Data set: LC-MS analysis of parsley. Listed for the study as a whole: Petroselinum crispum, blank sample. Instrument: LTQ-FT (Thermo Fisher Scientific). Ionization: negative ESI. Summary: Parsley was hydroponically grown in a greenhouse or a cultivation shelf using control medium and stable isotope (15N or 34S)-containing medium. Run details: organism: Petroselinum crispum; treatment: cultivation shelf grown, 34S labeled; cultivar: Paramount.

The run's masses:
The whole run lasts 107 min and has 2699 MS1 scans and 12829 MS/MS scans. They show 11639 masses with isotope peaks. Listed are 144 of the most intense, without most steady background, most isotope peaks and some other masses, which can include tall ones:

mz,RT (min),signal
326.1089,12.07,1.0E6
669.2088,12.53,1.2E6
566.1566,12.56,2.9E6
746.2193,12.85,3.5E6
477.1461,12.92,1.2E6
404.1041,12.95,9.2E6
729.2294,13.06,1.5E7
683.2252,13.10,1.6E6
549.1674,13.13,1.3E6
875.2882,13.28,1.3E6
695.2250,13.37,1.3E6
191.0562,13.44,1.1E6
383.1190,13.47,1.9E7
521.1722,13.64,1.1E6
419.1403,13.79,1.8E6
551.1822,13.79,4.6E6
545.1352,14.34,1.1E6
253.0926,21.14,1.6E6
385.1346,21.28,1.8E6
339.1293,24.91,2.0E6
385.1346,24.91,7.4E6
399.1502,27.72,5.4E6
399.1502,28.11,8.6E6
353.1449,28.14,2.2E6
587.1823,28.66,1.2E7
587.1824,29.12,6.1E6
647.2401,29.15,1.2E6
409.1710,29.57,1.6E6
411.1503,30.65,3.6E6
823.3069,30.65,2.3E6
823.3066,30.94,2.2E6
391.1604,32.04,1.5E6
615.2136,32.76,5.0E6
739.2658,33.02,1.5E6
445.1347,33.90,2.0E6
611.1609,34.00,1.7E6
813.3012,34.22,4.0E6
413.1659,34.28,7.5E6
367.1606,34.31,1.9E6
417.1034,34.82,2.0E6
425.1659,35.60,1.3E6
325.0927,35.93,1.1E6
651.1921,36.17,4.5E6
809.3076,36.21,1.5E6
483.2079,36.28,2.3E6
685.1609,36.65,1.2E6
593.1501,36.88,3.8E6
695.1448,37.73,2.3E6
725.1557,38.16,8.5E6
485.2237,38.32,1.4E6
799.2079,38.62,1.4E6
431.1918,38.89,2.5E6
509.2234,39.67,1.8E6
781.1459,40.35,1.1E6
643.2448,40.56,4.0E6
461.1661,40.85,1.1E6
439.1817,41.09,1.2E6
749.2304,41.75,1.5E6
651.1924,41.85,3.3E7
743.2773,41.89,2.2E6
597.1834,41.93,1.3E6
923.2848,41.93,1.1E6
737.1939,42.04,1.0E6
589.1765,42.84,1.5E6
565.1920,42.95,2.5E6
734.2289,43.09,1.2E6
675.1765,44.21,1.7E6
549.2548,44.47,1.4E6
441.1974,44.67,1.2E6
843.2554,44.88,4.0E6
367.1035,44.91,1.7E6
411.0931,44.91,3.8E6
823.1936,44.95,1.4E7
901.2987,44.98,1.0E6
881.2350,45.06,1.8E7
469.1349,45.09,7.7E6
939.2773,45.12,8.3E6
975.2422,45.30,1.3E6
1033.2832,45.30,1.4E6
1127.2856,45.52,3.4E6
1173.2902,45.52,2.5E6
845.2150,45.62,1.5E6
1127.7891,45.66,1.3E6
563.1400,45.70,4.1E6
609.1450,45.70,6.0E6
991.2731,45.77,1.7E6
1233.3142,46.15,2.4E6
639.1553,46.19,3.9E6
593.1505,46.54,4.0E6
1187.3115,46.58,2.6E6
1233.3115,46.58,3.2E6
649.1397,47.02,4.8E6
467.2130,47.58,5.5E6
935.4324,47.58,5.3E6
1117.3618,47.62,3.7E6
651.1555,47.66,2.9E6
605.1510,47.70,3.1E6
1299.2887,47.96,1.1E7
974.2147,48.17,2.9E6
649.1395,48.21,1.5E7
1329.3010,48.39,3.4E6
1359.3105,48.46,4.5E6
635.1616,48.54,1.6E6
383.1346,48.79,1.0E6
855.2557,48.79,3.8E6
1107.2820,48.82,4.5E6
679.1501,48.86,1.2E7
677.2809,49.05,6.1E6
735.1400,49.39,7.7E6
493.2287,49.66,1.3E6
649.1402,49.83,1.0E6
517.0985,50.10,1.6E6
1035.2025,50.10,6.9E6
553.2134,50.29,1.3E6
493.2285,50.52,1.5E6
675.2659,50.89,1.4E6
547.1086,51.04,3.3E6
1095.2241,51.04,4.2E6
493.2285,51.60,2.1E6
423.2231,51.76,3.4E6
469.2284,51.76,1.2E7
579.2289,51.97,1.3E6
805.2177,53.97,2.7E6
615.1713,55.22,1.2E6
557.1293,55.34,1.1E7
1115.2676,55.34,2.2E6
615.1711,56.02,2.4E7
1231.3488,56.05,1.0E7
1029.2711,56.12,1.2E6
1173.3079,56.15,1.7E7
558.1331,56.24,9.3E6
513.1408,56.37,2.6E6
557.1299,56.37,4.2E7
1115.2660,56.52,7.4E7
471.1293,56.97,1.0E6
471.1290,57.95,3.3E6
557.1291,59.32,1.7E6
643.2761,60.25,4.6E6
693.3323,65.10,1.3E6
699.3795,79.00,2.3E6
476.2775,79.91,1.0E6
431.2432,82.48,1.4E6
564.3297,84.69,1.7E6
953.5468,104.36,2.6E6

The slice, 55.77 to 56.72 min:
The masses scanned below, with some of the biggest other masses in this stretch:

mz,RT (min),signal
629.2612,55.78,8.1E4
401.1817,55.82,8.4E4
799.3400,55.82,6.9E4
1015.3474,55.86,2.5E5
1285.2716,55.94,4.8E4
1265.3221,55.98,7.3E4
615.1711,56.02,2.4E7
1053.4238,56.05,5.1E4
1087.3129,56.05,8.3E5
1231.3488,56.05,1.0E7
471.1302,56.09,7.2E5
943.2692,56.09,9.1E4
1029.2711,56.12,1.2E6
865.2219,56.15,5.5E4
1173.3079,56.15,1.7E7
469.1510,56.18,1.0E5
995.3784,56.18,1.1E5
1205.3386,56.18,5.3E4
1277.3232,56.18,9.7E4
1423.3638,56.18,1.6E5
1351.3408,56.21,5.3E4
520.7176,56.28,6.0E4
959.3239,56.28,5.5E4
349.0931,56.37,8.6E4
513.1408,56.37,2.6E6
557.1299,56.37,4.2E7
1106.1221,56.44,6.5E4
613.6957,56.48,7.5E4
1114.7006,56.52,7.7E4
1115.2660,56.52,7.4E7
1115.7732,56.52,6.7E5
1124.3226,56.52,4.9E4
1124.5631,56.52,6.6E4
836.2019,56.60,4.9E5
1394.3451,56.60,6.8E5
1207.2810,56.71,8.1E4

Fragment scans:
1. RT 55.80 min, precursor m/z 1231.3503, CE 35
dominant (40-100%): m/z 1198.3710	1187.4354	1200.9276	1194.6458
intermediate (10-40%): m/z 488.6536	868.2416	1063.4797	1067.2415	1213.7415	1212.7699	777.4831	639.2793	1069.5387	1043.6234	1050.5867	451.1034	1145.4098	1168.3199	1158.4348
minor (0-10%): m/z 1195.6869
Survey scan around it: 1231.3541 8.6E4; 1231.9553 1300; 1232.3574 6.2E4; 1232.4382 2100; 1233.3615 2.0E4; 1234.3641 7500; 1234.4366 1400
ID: Tentative composition C60H63O28-. This ion alone may not settle the call. Some main peaks are unassigned, so the spectrum may be mixed.

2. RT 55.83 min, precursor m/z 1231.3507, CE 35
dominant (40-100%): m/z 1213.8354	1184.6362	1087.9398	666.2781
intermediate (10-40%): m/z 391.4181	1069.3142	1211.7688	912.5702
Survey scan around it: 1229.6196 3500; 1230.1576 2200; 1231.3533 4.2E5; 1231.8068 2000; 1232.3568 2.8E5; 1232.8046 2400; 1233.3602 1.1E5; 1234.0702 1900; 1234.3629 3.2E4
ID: Tentative composition C60H63O28-. This ion alone may not settle the call. Some main peaks are unassigned, so the spectrum may be mixed.

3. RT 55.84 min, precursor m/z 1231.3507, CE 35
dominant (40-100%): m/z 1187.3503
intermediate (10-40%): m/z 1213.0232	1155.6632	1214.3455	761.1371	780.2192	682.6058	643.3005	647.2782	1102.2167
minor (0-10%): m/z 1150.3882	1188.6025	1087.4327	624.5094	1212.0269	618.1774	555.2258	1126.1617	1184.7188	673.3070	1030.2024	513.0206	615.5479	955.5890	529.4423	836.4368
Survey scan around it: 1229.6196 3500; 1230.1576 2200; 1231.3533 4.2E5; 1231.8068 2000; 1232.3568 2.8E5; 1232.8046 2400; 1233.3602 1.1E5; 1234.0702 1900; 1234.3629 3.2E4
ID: Tentative composition C60H63O28-. This ion alone may not settle the call.

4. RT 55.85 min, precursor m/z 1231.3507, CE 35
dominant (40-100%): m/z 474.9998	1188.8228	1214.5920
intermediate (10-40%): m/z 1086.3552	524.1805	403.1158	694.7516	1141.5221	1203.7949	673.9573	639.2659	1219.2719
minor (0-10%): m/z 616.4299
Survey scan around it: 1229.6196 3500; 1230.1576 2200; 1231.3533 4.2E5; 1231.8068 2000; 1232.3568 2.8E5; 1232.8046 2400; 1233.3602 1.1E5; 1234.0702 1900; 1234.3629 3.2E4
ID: Tentative composition C60H63O28-. This ion alone may not settle the call. Some main peaks are unassigned, so the spectrum may be mixed.

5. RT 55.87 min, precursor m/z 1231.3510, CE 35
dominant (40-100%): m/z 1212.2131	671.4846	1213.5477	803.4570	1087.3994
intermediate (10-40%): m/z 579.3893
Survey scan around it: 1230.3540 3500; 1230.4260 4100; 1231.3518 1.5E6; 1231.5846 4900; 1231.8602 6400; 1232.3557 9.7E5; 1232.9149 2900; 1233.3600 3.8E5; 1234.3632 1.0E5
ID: Tentative composition C60H63O28-. This ion alone may not settle the call. Some main peaks are unassigned, so the spectrum may be mixed.

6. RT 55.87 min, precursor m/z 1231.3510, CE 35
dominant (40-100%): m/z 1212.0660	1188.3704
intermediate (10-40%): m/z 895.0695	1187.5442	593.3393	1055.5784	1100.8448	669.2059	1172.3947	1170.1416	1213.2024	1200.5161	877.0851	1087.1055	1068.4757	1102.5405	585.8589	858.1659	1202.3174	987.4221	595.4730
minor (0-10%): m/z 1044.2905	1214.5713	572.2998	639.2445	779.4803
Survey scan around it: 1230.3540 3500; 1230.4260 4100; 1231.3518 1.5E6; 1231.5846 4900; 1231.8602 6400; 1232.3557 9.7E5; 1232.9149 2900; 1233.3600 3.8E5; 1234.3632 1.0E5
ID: Tentative composition C60H63O28-. This ion alone may not settle the call. Some main peaks are unassigned, so the spectrum may be mixed.

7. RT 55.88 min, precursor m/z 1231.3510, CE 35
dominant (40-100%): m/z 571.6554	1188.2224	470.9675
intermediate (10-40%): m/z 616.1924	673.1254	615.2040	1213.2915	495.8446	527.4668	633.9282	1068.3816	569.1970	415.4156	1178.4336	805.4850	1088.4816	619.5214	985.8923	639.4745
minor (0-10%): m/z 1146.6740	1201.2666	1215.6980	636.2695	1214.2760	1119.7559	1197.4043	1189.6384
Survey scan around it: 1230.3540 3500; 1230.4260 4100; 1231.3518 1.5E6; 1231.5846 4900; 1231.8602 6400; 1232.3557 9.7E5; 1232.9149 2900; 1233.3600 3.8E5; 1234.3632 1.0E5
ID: Tentative composition C60H63O28-. This ion alone may not settle the call. Some main peaks are unassigned, so the spectrum may be mixed.

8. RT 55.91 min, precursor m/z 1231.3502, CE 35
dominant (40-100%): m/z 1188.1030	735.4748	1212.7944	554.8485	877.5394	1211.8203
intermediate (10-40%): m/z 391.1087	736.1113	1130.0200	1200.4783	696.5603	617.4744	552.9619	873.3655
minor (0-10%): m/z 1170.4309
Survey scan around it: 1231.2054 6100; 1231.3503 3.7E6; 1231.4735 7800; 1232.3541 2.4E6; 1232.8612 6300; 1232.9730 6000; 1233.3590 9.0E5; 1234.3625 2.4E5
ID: Tentative composition C60H63O28-. This ion alone may not settle the call. Some main peaks are unassigned, so the spectrum may be mixed.

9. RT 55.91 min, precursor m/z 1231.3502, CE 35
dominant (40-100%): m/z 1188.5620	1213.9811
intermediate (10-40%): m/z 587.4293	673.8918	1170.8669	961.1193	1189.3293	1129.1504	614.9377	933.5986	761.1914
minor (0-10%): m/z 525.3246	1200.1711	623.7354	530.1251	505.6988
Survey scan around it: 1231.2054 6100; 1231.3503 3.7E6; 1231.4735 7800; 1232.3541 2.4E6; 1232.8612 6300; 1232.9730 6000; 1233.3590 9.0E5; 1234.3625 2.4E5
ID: Tentative composition C60H63O28-. This ion alone may not settle the call. Some main peaks are unassigned, so the spectrum may be mixed.

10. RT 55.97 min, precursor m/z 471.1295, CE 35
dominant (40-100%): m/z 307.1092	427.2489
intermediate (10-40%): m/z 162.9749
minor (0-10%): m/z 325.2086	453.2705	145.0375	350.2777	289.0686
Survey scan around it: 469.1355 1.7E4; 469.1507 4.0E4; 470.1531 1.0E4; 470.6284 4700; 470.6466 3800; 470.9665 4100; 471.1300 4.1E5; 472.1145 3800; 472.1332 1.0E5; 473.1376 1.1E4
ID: Composition C24H23O10-; not identified further. A better scan would help confirm this. Some main peaks are unassigned, so the spectrum may be mixed.

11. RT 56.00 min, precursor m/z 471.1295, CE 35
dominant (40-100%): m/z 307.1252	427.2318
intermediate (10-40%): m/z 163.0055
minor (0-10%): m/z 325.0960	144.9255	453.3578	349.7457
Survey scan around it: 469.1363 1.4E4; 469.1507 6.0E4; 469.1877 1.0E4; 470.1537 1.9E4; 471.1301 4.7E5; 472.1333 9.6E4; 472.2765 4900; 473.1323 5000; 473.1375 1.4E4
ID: Composition C24H23O10-; not identified further. A better scan would help confirm this. Some main peaks are unassigned, so the spectrum may be mixed.

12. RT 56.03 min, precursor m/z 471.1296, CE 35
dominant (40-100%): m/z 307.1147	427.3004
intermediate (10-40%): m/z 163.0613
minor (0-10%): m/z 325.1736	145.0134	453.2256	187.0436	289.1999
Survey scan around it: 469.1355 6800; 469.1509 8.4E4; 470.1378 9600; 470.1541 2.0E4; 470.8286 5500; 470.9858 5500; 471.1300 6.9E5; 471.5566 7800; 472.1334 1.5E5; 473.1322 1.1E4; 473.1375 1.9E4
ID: Composition C24H23O10-; not identified further. A better scan would help confirm this.

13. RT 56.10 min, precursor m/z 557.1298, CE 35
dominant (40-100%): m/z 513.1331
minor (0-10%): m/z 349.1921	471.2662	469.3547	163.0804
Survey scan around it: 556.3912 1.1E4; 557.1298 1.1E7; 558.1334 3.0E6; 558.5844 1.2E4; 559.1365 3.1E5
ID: Tentative composition C27H25O13-. A better scan would help confirm this.

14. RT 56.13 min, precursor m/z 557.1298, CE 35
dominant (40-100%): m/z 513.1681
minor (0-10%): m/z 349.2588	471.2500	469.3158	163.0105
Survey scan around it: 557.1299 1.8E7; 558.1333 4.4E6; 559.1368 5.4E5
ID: Tentative composition C27H25O13-. A better scan would help confirm this. Some main peaks are unassigned, so the spectrum may be mixed.

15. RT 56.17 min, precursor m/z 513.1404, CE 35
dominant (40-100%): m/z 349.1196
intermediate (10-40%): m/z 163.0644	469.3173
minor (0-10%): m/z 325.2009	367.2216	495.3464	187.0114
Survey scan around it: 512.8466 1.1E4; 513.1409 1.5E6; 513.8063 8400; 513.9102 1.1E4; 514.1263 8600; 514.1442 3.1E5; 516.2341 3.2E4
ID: Composition C26H25O11-; not identified further. A better scan would help confirm this. Some main peaks are unassigned, so the spectrum may be mixed.

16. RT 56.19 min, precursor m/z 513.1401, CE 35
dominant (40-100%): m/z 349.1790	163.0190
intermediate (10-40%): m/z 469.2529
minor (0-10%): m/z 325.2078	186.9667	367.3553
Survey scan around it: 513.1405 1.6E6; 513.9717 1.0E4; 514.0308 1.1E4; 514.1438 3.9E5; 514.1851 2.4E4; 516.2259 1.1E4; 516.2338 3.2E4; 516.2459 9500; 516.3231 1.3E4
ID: Composition C26H25O11-; not identified further. A better scan would help confirm this.

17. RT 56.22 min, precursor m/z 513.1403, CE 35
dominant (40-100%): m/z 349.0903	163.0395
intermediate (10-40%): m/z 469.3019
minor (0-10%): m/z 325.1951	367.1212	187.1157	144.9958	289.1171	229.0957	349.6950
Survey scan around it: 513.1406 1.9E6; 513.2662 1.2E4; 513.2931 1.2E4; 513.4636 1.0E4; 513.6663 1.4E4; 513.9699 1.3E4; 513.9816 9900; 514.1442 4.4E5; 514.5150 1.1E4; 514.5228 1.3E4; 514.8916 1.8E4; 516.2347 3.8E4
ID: Composition C26H25O11-; not identified further. A better scan would help confirm this.

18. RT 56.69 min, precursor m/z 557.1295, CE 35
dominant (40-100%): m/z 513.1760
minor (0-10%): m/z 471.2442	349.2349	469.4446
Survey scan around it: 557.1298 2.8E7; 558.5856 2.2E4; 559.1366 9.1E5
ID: Tentative composition C27H25O13-. A better scan would help confirm this. Some main peaks are unassigned, so the spectrum may be mixed.

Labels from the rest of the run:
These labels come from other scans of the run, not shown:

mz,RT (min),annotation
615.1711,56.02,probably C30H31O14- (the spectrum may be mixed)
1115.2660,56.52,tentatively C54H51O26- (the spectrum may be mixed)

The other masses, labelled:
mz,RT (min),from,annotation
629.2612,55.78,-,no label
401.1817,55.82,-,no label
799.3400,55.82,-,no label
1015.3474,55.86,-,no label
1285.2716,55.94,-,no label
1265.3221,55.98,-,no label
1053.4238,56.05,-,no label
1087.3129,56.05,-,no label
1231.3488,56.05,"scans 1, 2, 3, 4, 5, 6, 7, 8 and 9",tentatively C60H63O28- (the spectrum may be mixed)
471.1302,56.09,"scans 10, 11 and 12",probably C24H23O10- (the spectrum may be mixed)
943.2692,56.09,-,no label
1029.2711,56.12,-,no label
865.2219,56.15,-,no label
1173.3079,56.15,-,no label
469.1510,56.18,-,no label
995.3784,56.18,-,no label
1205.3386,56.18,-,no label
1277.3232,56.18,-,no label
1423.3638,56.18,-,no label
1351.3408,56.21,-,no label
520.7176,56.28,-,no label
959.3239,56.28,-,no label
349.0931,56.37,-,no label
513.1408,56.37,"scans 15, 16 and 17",probably C26H25O11- (the spectrum may be mixed)
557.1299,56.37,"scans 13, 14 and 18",tentatively C27H25O13-
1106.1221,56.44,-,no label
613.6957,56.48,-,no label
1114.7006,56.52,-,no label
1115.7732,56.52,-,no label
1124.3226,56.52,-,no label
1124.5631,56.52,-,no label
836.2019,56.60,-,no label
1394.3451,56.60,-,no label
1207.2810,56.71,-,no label